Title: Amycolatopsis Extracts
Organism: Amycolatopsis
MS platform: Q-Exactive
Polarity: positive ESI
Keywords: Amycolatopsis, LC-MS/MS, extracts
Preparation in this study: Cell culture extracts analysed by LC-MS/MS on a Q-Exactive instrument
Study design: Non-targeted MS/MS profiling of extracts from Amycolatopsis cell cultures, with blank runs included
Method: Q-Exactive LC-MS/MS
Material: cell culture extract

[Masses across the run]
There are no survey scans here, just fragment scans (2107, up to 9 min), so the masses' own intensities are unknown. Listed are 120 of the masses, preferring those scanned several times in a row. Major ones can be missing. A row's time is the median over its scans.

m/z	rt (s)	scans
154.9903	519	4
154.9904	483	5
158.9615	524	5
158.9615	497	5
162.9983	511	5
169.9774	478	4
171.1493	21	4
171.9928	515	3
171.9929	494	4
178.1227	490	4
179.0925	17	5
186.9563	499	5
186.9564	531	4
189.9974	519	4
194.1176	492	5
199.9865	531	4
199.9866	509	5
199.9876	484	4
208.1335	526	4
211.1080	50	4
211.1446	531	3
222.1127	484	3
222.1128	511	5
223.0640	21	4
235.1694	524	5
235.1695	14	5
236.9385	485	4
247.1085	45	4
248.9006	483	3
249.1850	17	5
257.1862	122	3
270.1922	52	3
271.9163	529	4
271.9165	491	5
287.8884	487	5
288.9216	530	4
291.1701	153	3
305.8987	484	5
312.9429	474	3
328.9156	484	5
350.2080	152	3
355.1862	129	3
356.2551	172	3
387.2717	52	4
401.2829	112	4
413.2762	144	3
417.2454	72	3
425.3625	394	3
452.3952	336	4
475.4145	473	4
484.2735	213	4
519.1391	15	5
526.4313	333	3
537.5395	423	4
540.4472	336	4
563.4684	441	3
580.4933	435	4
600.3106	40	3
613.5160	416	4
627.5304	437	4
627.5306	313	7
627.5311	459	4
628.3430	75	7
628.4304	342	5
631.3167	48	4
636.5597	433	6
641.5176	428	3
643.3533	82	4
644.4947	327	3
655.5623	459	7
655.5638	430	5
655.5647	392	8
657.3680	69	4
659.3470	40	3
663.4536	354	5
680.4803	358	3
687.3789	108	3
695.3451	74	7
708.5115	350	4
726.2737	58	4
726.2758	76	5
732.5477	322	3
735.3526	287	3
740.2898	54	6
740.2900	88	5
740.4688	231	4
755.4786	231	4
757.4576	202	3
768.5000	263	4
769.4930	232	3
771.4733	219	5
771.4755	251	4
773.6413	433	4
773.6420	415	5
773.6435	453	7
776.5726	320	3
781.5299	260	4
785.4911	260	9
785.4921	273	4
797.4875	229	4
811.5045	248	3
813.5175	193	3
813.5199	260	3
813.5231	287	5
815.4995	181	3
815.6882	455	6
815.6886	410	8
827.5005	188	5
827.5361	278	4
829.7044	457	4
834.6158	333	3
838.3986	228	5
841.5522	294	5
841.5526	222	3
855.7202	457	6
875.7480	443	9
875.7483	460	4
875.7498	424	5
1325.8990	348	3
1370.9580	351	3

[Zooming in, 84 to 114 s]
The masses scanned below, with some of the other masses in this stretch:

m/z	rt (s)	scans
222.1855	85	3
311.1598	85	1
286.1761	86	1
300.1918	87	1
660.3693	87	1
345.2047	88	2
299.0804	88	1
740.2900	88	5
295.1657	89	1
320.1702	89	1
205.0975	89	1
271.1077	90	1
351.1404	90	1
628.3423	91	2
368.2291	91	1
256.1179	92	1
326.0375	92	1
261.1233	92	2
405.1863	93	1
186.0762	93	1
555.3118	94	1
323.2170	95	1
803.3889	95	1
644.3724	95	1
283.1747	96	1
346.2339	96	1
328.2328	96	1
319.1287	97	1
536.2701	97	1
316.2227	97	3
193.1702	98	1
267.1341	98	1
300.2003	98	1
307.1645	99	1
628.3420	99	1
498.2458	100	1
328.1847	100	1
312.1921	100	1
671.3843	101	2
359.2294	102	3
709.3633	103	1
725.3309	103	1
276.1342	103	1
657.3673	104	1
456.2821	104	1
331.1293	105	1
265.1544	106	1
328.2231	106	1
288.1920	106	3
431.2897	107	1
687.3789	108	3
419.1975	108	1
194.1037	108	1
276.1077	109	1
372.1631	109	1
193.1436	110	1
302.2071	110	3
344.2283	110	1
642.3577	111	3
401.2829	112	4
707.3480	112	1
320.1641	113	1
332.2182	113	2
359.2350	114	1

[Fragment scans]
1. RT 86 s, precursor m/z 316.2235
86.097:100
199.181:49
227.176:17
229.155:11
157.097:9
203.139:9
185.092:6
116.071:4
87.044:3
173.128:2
C15H30N3O4+; most likely C15H29N3O4 as [M+H]+. No structure assigned.
Ranked candidates for C15H29N3O4 [M+H]+:
Ile-Ile-Ala, CCC(C)C(N)C(=O)NC(C(=O)NC(C)C(=O)O)C(C)CC: 9%
Leu-Leu-Ala, CC(C)CC(N)C(=O)NC(CC(C)C)C(=O)NC(C)C(=O)O: 6%
Ile-Leu-Ala, CCC(C)C(N)C(=O)NC(CC(C)C)C(=O)NC(C)C(=O)O: 6%
Leu-Ile-Ala, CCC(C)C(NC(=O)C(N)CC(C)C)C(=O)NC(C)C(=O)O: 5%
something else: 74%
Peak formulas, by exact mass:
86.097 C5H12N+
116.071 C5H10NO2+
157.097 C7H13N2O2+
185.092 C8H13N2O3+
199.181 C11H23N2O+
203.139 C9H19N2O3+
227.176 C12H23N2O2+ loss of C3H7NO2
229.155 C11H21N2O3+ loss of C4H9NO

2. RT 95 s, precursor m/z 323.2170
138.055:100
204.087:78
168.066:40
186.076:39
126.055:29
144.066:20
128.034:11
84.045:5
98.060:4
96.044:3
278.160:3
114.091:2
Tentative composition C14H31N2O6+.
Peak formulas, by exact mass:
84.045 C4H6NO+
98.060 C5H8NO+
126.055 C6H8NO2+
128.034 C5H6NO3+
138.055 C7H8NO2+
144.066 C6H10NO3+
168.066 C8H10NO3+

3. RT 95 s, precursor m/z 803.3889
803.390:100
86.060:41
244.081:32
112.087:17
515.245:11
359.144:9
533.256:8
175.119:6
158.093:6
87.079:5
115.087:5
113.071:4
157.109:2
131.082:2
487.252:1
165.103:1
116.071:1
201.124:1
Low-mass fragments fit 115.087 C5H11N2O+, 113.071 C5H9N2O+, 86.060 C4H8NO+.

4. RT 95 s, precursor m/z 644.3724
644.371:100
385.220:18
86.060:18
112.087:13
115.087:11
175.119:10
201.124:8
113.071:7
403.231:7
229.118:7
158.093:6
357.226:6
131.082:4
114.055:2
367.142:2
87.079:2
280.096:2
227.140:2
Low-mass fragments fit 115.087 C5H11N2O+, 114.055 C5H8NO2+, 113.071 C5H9N2O+, 86.060 C4H8NO+.

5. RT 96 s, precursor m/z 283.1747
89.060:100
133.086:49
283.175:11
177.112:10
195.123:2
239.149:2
Hexaethylene glycol, C12H26O7, [M+H]+, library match (level 2). SMILES OCCOCCOCCOCCOCCOCCO.
Peak formulas, by exact mass:
89.060 C4H9O2+
133.086 C6H13O3+
177.112 C8H17O4+
195.123 C8H19O5+ loss of C4H8O2
239.149 C10H23O6+ loss of C2H4O
283.175 C12H27O7+ precursor

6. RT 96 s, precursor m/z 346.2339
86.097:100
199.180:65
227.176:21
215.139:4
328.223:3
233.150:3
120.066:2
C16H32N3O5+; most likely C16H31N3O5 as [M+H]+. No structure assigned. Class: Polypeptides.
Peak formulas, by exact mass:
86.097 C5H12N+
199.180 C11H23N2O+
215.139 C10H19N2O3+
227.176 C12H23N2O2+

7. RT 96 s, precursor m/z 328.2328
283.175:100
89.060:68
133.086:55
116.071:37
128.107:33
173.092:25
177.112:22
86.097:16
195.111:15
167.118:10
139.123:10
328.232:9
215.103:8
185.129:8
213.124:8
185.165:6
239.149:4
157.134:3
Tentative composition C14H34NO7+.
Peak formulas, by exact mass:
89.060 C4H9O2+
133.086 C6H13O3+
177.112 C8H17O4+
283.175 C12H27O7+ loss of C2H7N
328.232 C14H34NO7+ precursor

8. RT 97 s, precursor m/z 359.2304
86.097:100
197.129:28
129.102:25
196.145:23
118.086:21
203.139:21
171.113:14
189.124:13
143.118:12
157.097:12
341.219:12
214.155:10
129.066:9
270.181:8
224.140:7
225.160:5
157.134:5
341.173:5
C16H31N4O5+; most likely C16H30N4O5 as [M+H]+. No structure assigned.
Peak formulas, by exact mass:
86.097 C5H12N+
118.086 C5H12NO2+
129.066 C5H9N2O2+
129.102 C6H13N2O+
143.118 C7H15N2O+
157.097 C7H13N2O2+
157.134 C8H17N2O+
171.113 C8H15N2O2+
189.124 C8H17N2O3+
196.145 C10H18N3O+
197.129 C10H17N2O2+
203.139 C9H19N2O3+
214.155 C10H20N3O2+
224.140 C11H18N3O2+
225.160 C12H21N2O2+
270.181 C13H24N3O3+ loss of C3H7NO2
341.219 C16H29N4O4+ loss of H2O

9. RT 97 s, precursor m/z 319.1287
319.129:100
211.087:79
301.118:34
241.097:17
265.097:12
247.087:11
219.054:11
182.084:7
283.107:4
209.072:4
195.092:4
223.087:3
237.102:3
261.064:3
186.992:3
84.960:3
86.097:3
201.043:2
C16H19N2O5+; most likely C16H18N2O5 as [M+H]+. No structure assigned.
Ranked candidates for C16H18N2O5 [M+H]+:
1-(1H-perimidin-2-yl)pentane-1,2,3,4,5-pentol, OCC(O)C(O)C(O)C(O)C1=Nc2cccc3cccc(c23)N1: 16%
1-(9H-pyrido[3,4-b]indol-1-yl)pentane-1,2,3,4,5-pentol, OCC(O)C(O)C(O)C(O)c1nccc2c1[nH]c1ccccc12 (in silico): 13%
1-(1H-benzo[f]benzimidazol-2-yl)pentane-1,2,3,4,5-pentol, OCC(O)C(O)C(O)C(O)c1nc2cc3ccccc3cc2[nH]1: 13%
OCc1cc2c([nH]c3ccccc32)c(C(O)C(O)C(O)CO)n1: 6%
something else: 52%
Peak formulas, by exact mass:
195.092 C13H11N2+
209.072 C13H9N2O+
211.087 C13H11N2O+
223.087 C14H11N2O+
241.097 C14H13N2O2+ loss of C2H6O3
247.087 C16H11N2O+
265.097 C16H13N2O2+ loss of 3 H2O
283.107 C16H15N2O3+ loss of 2 H2O
301.118 C16H17N2O4+ loss of H2O
319.129 C16H19N2O5+ precursor

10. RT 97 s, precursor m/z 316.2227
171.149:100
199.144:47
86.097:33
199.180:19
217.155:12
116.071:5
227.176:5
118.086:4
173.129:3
Likely CC(C)C(N)C(=O)NC(C(=O)NC(C(=O)O)C(C)C)C(C)C or a close isomer (C15H29N3O4, [M+H]+).
Peak formulas, by exact mass:
86.097 C5H12N+
116.071 C5H10NO2+
171.149 C9H19N2O+
199.144 C10H19N2O2+
199.180 C11H23N2O+
217.155 C10H21N2O3+ loss of C5H9NO
227.176 C12H23N2O2+ loss of C3H7NO2

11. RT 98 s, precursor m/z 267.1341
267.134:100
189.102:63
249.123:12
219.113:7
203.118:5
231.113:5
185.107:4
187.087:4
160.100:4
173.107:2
C13H19N2O4+; most likely C13H18N2O4 as [M+H]+. No structure assigned. Class: Benzimidazoles.
Ranked candidates for C13H18N2O4 [M+H]+:
Cc1cc2nc(C(O)C(O)C(O)CO)[nH]c2cc1C (in silico): 20%
something else: 80%
Peak formulas, by exact mass:
185.107 C12H13N2+
187.087 C11H11N2O+
189.102 C11H13N2O+ loss of C2H6O3
203.118 C12H15N2O+ loss of CH2O2 + H2O
219.113 C12H15N2O2+ loss of CH4O2
231.113 C13H15N2O2+ loss of 2 H2O
249.123 C13H17N2O3+ loss of H2O
267.134 C13H19N2O4+ precursor

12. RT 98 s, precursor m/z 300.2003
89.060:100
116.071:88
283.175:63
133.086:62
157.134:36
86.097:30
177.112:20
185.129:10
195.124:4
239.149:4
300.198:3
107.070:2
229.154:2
Elutes with scan 5, and the two masses fit one molecule, C12H26O7, as [M+H]+ there and [M+NH4]+ here. That would make the ion C12H30NO7+.
Peak formulas, by exact mass:
89.060 C4H9O2+
133.086 C6H13O3+
195.124 C8H19O5+
283.175 C12H27O7+ loss of NH3

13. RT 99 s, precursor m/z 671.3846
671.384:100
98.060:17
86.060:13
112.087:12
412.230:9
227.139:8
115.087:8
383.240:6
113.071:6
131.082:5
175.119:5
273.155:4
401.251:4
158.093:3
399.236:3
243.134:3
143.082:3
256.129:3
Low-mass fragments fit 143.082 C6H11N2O2+, 131.082 C5H11N2O2+, 115.087 C5H11N2O+, 113.071 C5H9N2O+, 86.060 C4H8NO+. Ranked ion formulas (unconfirmed): C32H55N4O11+, score 0.14.

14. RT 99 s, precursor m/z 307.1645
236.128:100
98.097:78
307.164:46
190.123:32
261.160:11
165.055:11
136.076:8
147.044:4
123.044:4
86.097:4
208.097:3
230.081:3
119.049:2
C16H23N2O4+; most likely C16H22N2O4 as [M+H]+. No structure assigned.
Ranked candidates for C16H22N2O4 [M+H]+:
NC1(C(=O)NC(Cc2ccc(O)cc2)C(=O)O)CCCCC1 (in silico): 19%
something else: 81%
Peak formulas, by exact mass:
98.097 C6H12N+
136.076 C8H10NO+
147.044 C9H7O2+
165.055 C9H9O3+
190.123 C12H16NO+
236.128 C13H18NO3+ loss of C3H5NO
261.160 C15H21N2O2+ loss of CH2O2
307.164 C16H23N2O4+ precursor

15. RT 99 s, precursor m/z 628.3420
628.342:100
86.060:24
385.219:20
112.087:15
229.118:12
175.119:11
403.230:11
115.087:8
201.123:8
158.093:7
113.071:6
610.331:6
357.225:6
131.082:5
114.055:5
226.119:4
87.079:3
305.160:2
Ion C32H44F2N7O4+; neutral C32H43F2N7O4, RDBE 14; structure open.
Peak formulas, by exact mass:
86.060 C4H8NO+
112.087 C5H10N3+
113.071 C5H9N2O+
114.055 C5H8NO2+
115.087 C5H11N2O+
131.082 C5H11N2O2+
158.093 C6H12N3O2+
175.119 C6H15N4O2+
201.123 C9H17N2O3+
305.160 C15H21N4O3+
610.331 C32H42F2N7O3+ loss of H2O
628.342 C32H44F2N7O4+ precursor

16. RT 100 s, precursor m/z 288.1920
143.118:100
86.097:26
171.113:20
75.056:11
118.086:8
C13H26N3O4+; most likely C13H25N3O4 as [M+H]+. No structure assigned.
Ranked candidates for C13H25N3O4 [M+H]+:
Gly-Ile-Val, CCC(C)C(NC(=O)CN)C(=O)NC(C(=O)O)C(C)C: 23%
Gly-Leu-Val, CC(C)CC(NC(=O)CN)C(=O)NC(C(=O)O)C(C)C: 7%
something else: 70%
Peak formulas, by exact mass:
75.056 C2H7N2O+
86.097 C5H12N+
118.086 C5H12NO2+
143.118 C7H15N2O+
171.113 C8H15N2O2+

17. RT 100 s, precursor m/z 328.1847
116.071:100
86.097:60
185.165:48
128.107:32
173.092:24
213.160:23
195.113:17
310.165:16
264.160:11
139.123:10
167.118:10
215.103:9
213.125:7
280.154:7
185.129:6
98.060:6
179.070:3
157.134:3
C15H26N3O5+; most likely C15H25N3O5 as [M+H]+. No structure assigned.
Peak formulas, by exact mass:
86.097 C5H12N+
98.060 C5H8NO+
116.071 C5H10NO2+
128.107 C7H14NO+
139.123 C8H15N2+
167.118 C9H15N2O+
173.092 C7H13N2O3+
185.129 C9H17N2O2+
185.165 C10H21N2O+
195.113 C10H15N2O2+
213.125 C10H17N2O3+
213.160 C11H21N2O2+
215.103 C9H15N2O4+

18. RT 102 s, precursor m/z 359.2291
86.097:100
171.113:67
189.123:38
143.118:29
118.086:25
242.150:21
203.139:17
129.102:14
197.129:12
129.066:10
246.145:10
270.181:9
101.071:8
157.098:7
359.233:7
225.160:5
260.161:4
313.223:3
C16H31N4O5+; most likely C16H30N4O5 as [M+H]+. No structure assigned.
Peak formulas, by exact mass:
86.097 C5H12N+
101.071 C4H9N2O+
118.086 C5H12NO2+
129.066 C5H9N2O2+
129.102 C6H13N2O+
143.118 C7H15N2O+
157.098 C7H13N2O2+
171.113 C8H15N2O2+
189.123 C8H17N2O3+
197.129 C10H17N2O2+
203.139 C9H19N2O3+
225.160 C12H21N2O2+
242.150 C11H20N3O3+
246.145 C10H20N3O4+
260.161 C11H22N3O4+ loss of C5H9NO
270.181 C13H24N3O3+ loss of C3H7NO2
359.233 C16H31N4O5+ precursor

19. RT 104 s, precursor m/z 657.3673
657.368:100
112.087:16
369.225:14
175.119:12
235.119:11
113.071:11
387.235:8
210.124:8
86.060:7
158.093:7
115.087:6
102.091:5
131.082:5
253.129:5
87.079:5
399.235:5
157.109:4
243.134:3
Low-mass fragments fit 131.082 C5H11N2O2+, 115.087 C5H11N2O+, 113.071 C5H9N2O+, 86.060 C4H8NO+.

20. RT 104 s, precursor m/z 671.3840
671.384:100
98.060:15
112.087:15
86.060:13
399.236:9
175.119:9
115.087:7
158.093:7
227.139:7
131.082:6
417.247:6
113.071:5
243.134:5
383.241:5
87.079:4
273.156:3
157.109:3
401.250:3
Low-mass fragments fit 131.082 C5H11N2O2+, 115.087 C5H11N2O+, 113.071 C5H9N2O+, 86.060 C4H8NO+.

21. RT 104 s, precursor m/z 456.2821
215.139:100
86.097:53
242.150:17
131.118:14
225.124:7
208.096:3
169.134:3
The ion is C21H38N5O6+.
Peak formulas, by exact mass:
86.097 C5H12N+
131.118 C6H15N2O+
215.139 C10H19N2O3+
225.124 C11H17N2O3+
242.150 C11H20N3O3+

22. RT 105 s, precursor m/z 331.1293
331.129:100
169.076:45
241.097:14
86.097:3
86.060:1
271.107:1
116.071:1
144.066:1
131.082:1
Losses from the precursor: C6H10O5 to 169.076. Ranked ion formulas (unconfirmed): C17H19N2O5+, score 0.54. Top candidate: [M+H]+ of C17H18N2O5. Under C17H19N2O5+: fragment formulas: 241.097 C14H13N2O2+, 169.076 C11H9N2+, 86.097 C5H12N+.

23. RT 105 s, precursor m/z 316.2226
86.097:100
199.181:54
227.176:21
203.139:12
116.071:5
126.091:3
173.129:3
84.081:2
C15H30N3O4+; most likely C15H29N3O4 as [M+H]+. No structure assigned.
Ranked candidates for C15H29N3O4 [M+H]+:
Ile-Ile-Ala, CCC(C)C(N)C(=O)NC(C(=O)NC(C)C(=O)O)C(C)CC: 9%
Leu-Leu-Ala, CC(C)CC(N)C(=O)NC(CC(C)C)C(=O)NC(C)C(=O)O: 6%
Ile-Leu-Ala, CCC(C)C(N)C(=O)NC(CC(C)C)C(=O)NC(C)C(=O)O: 6%
Leu-Ile-Ala, CCC(C)C(NC(=O)C(N)CC(C)C)C(=O)NC(C)C(=O)O: 5%
something else: 74%
Peak formulas, by exact mass:
86.097 C5H12N+
116.071 C5H10NO2+
199.181 C11H23N2O+
203.139 C9H19N2O3+
227.176 C12H23N2O2+ loss of C3H7NO2

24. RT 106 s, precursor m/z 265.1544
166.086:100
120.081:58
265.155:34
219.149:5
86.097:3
Tentatively 2-(5-aminopentanoylamino)-3-phenylpropanoic acid, NCCCCC(=O)NC(Cc1ccccc1)C(=O)O or a related isomer (C14H20N2O3, [M+H]+). Class: Carboxylic acids and derivatives.
Ranked candidates for C14H20N2O3 [M+H]+:
2-(5-aminopentanoylamino)-3-phenylpropanoic acid, NCCCCC(=O)NC(Cc1ccccc1)C(=O)O: 24%
2-(4-aminopentanoylamino)-3-phenylpropanoic acid, CC(N)CCC(=O)NC(Cc1ccccc1)C(=O)O: 11%
2-[(4-amino-2-methylbutanoyl)amino]-3-phenylpropanoic acid, CC(CCN)C(=O)NC(Cc1ccccc1)C(=O)O: 4%
something else: 61%
Peak formulas, by exact mass:
120.081 C8H10N+
166.086 C9H12NO2+ loss of C5H9NO
219.149 C13H19N2O+ loss of CH2O2
265.155 C14H21N2O3+ precursor

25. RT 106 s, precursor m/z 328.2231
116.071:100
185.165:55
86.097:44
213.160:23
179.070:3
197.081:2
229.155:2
C16H30N3O4+; most likely C16H29N3O4 as [M+H]+. No structure assigned.
Ranked candidates for C16H29N3O4 [M+H]+:
Ile-Val-Pro, CCC(C)C(N)C(=O)NC(C(=O)N1CCCC1C(=O)O)C(C)C: 10%
Val-Ile-Pro, CCC(C)C(NC(=O)C(N)C(C)C)C(=O)N1CCCC1C(=O)O: 8%
Leu-Val-Pro, CC(C)CC(N)C(=O)NC(C(=O)N1CCCC1C(=O)O)C(C)C: 6%
Val-Leu-Pro, CC(C)CC(NC(=O)C(N)C(C)C)C(=O)N1CCCC1C(=O)O: 4%
something else: 72%
Peak formulas, by exact mass:
86.097 C5H12N+
116.071 C5H10NO2+
185.165 C10H21N2O+
213.160 C11H21N2O2+

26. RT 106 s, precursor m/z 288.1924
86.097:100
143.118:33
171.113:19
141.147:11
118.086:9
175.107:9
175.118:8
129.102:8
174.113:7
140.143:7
Tentatively Ile-Gly-Val, CCC(C)C(N)C(=O)NCC(=O)NC(C(=O)O)C(C)C or a related isomer (C13H25N3O4, [M+H]+).
Peak formulas, by exact mass:
86.097 C5H12N+
118.086 C5H12NO2+
129.102 C6H13N2O+
140.143 C9H18N+
143.118 C7H15N2O+
171.113 C8H15N2O2+
174.113 C8H16NO3+
175.107 C7H15N2O3+

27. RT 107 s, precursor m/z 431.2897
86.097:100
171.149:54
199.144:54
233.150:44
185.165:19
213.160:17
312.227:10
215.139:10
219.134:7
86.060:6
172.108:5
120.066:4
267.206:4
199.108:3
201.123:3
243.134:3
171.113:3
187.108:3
C20H39N4O6+; most likely C20H38N4O6 as [M+H]+. No structure assigned.
Ranked candidates for C20H38N4O6 [M+H]+:
CC(C)CC(NC(=O)C(NC(=O)C(N)C(C)C)C(C)C)C(=O)NC(C(=O)O)C(C)O (in silico): 8%
CCC(C)C(NC(=O)C(NC(=O)C(N)C(C)C)C(C)C)C(=O)NC(C(=O)O)C(C)O (in silico): 5%
something else: 87%
Peak formulas, by exact mass:
86.060 C4H8NO+
86.097 C5H12N+
120.066 C4H10NO3+
171.149 C9H19N2O+
172.108 C7H14N3O2+
185.165 C10H21N2O+
199.144 C10H19N2O2+
213.160 C11H21N2O2+
215.139 C10H19N2O3+
219.134 C9H19N2O4+
233.150 C10H21N2O4+
267.206 C15H27N2O2+
312.227 C16H30N3O3+

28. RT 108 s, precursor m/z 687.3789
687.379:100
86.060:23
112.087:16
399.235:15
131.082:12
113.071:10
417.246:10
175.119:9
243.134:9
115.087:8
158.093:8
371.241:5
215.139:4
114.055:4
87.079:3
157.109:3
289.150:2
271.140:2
Low-mass fragments fit 131.082 C5H11N2O2+, 115.087 C5H11N2O+, 114.055 C5H8NO2+, 113.071 C5H9N2O+, 86.060 C4H8NO+.

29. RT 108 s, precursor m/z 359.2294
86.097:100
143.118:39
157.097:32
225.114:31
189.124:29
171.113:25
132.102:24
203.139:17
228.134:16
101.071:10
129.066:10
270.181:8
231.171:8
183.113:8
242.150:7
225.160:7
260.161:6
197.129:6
C16H31N4O5+; most likely C16H30N4O5 as [M+H]+. No structure assigned.
Peak formulas, by exact mass:
86.097 C5H12N+
101.071 C4H9N2O+
129.066 C5H9N2O2+
132.102 C6H14NO2+
143.118 C7H15N2O+
157.097 C7H13N2O2+
171.113 C8H15N2O2+
183.113 C9H15N2O2+
189.124 C8H17N2O3+
197.129 C10H17N2O2+
203.139 C9H19N2O3+
225.114 C15H15NO+•
225.160 C12H21N2O2+
228.134 C10H18N3O3+
231.171 C11H23N2O3+
242.150 C11H20N3O3+
260.161 C11H22N3O4+ loss of C5H9NO
270.181 C13H24N3O3+ loss of C3H7NO2

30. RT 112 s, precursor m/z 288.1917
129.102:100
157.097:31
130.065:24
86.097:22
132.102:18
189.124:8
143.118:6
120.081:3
C13H26N3O4+; most likely C13H25N3O4 as [M+H]+. No structure assigned.
Ranked candidates for C13H25N3O4 [M+H]+:
Gly-Val-Leu, CC(C)CC(NC(=O)C(NC(=O)CN)C(C)C)C(=O)O: 10%
Gly-Leu-Val, CC(C)CC(NC(=O)CN)C(=O)NC(C(=O)O)C(C)C: 8%
Leu-Gly-Val, CC(C)CC(N)C(=O)NCC(=O)NC(C(=O)O)C(C)C: 7%
Gly-Ile-Val, CCC(C)C(NC(=O)CN)C(=O)NC(C(=O)O)C(C)C: 6%
Gly-Val-Ile, CCC(C)C(NC(=O)C(NC(=O)CN)C(C)C)C(=O)O: 5%
something else: 64%
Peak formulas, by exact mass:
86.097 C5H12N+
129.102 C6H13N2O+
130.065 C9H8N+
132.102 C6H14NO2+
143.118 C7H15N2O+
157.097 C7H13N2O2+
189.124 C8H17N2O3+ loss of C5H9NO

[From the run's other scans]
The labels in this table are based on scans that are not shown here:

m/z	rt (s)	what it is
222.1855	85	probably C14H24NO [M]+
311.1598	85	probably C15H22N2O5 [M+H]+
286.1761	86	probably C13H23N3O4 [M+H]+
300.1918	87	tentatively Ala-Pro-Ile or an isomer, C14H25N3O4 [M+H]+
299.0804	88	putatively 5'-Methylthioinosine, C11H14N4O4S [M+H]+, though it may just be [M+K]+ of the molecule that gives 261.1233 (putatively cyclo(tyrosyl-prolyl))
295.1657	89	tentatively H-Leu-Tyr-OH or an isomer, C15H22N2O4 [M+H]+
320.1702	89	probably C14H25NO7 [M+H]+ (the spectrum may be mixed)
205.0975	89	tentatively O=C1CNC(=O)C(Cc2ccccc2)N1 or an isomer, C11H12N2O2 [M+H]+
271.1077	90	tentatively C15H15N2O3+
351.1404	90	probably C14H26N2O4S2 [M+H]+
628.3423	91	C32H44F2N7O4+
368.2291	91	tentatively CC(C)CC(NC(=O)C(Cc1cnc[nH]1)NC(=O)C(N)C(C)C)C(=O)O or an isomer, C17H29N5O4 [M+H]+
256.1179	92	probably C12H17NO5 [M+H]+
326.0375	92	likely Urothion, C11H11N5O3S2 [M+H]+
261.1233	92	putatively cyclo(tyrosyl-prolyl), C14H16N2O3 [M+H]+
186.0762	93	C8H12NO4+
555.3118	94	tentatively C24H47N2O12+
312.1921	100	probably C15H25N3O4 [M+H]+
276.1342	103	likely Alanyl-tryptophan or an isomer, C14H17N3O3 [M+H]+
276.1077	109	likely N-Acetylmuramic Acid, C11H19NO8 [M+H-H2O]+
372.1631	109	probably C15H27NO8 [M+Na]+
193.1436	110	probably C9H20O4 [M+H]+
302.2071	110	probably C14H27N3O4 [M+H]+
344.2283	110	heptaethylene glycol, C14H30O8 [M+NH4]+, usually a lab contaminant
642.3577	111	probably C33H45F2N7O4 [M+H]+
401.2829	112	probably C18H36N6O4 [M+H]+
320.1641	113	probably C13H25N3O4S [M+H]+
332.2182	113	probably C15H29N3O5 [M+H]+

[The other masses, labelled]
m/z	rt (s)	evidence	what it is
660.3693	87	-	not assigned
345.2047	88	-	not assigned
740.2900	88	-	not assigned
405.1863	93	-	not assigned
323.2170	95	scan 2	tentatively C14H31N2O6+
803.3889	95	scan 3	not assigned
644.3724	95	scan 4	not assigned
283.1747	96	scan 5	putatively Hexaethylene glycol, C12H26O7 [M+H]+, usually a lab contaminant
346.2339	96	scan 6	probably C16H31N3O5 [M+H]+
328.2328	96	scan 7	tentatively C14H34NO7+
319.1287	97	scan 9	probably C16H18N2O5 [M+H]+
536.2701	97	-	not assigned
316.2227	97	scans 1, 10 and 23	likely CC(C)C(N)C(=O)NC(C(=O)NC(C(=O)O)C(C)C)C(C)C or an isomer, C15H29N3O4 [M+H]+
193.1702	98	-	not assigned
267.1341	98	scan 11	probably C13H18N2O4 [M+H]+
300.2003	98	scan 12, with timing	probably [M+NH4]+ of the molecule that gives 283.1747 (putatively Hexaethylene glycol), usually a lab contaminant
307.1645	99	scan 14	probably C16H22N2O4 [M+H]+
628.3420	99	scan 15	C32H44F2N7O4+
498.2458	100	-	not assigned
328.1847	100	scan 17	probably C15H25N3O5 [M+H]+
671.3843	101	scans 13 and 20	not assigned
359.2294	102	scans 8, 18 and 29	probably C16H30N4O5 [M+H]+
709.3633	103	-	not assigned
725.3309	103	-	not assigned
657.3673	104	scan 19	not assigned
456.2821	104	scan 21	C21H38N5O6+
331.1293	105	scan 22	not assigned
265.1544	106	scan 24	tentatively 2-(5-aminopentanoylamino)-3-phenylpropanoic acid or an isomer, C14H20N2O3 [M+H]+
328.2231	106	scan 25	probably C16H29N3O4 [M+H]+
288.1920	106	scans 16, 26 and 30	tentatively Ile-Gly-Val or an isomer, C13H25N3O4 [M+H]+
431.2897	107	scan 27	probably C20H38N4O6 [M+H]+
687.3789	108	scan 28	not assigned
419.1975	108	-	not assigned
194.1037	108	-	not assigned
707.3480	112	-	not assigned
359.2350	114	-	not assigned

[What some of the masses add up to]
- At 96 s, 2 masses probably come from one molecule, putatively Hexaethylene glycol (C12H26O7), usually a lab contaminant: 283.1747 [M+H]+ and 300.2003 [M+NH4]+.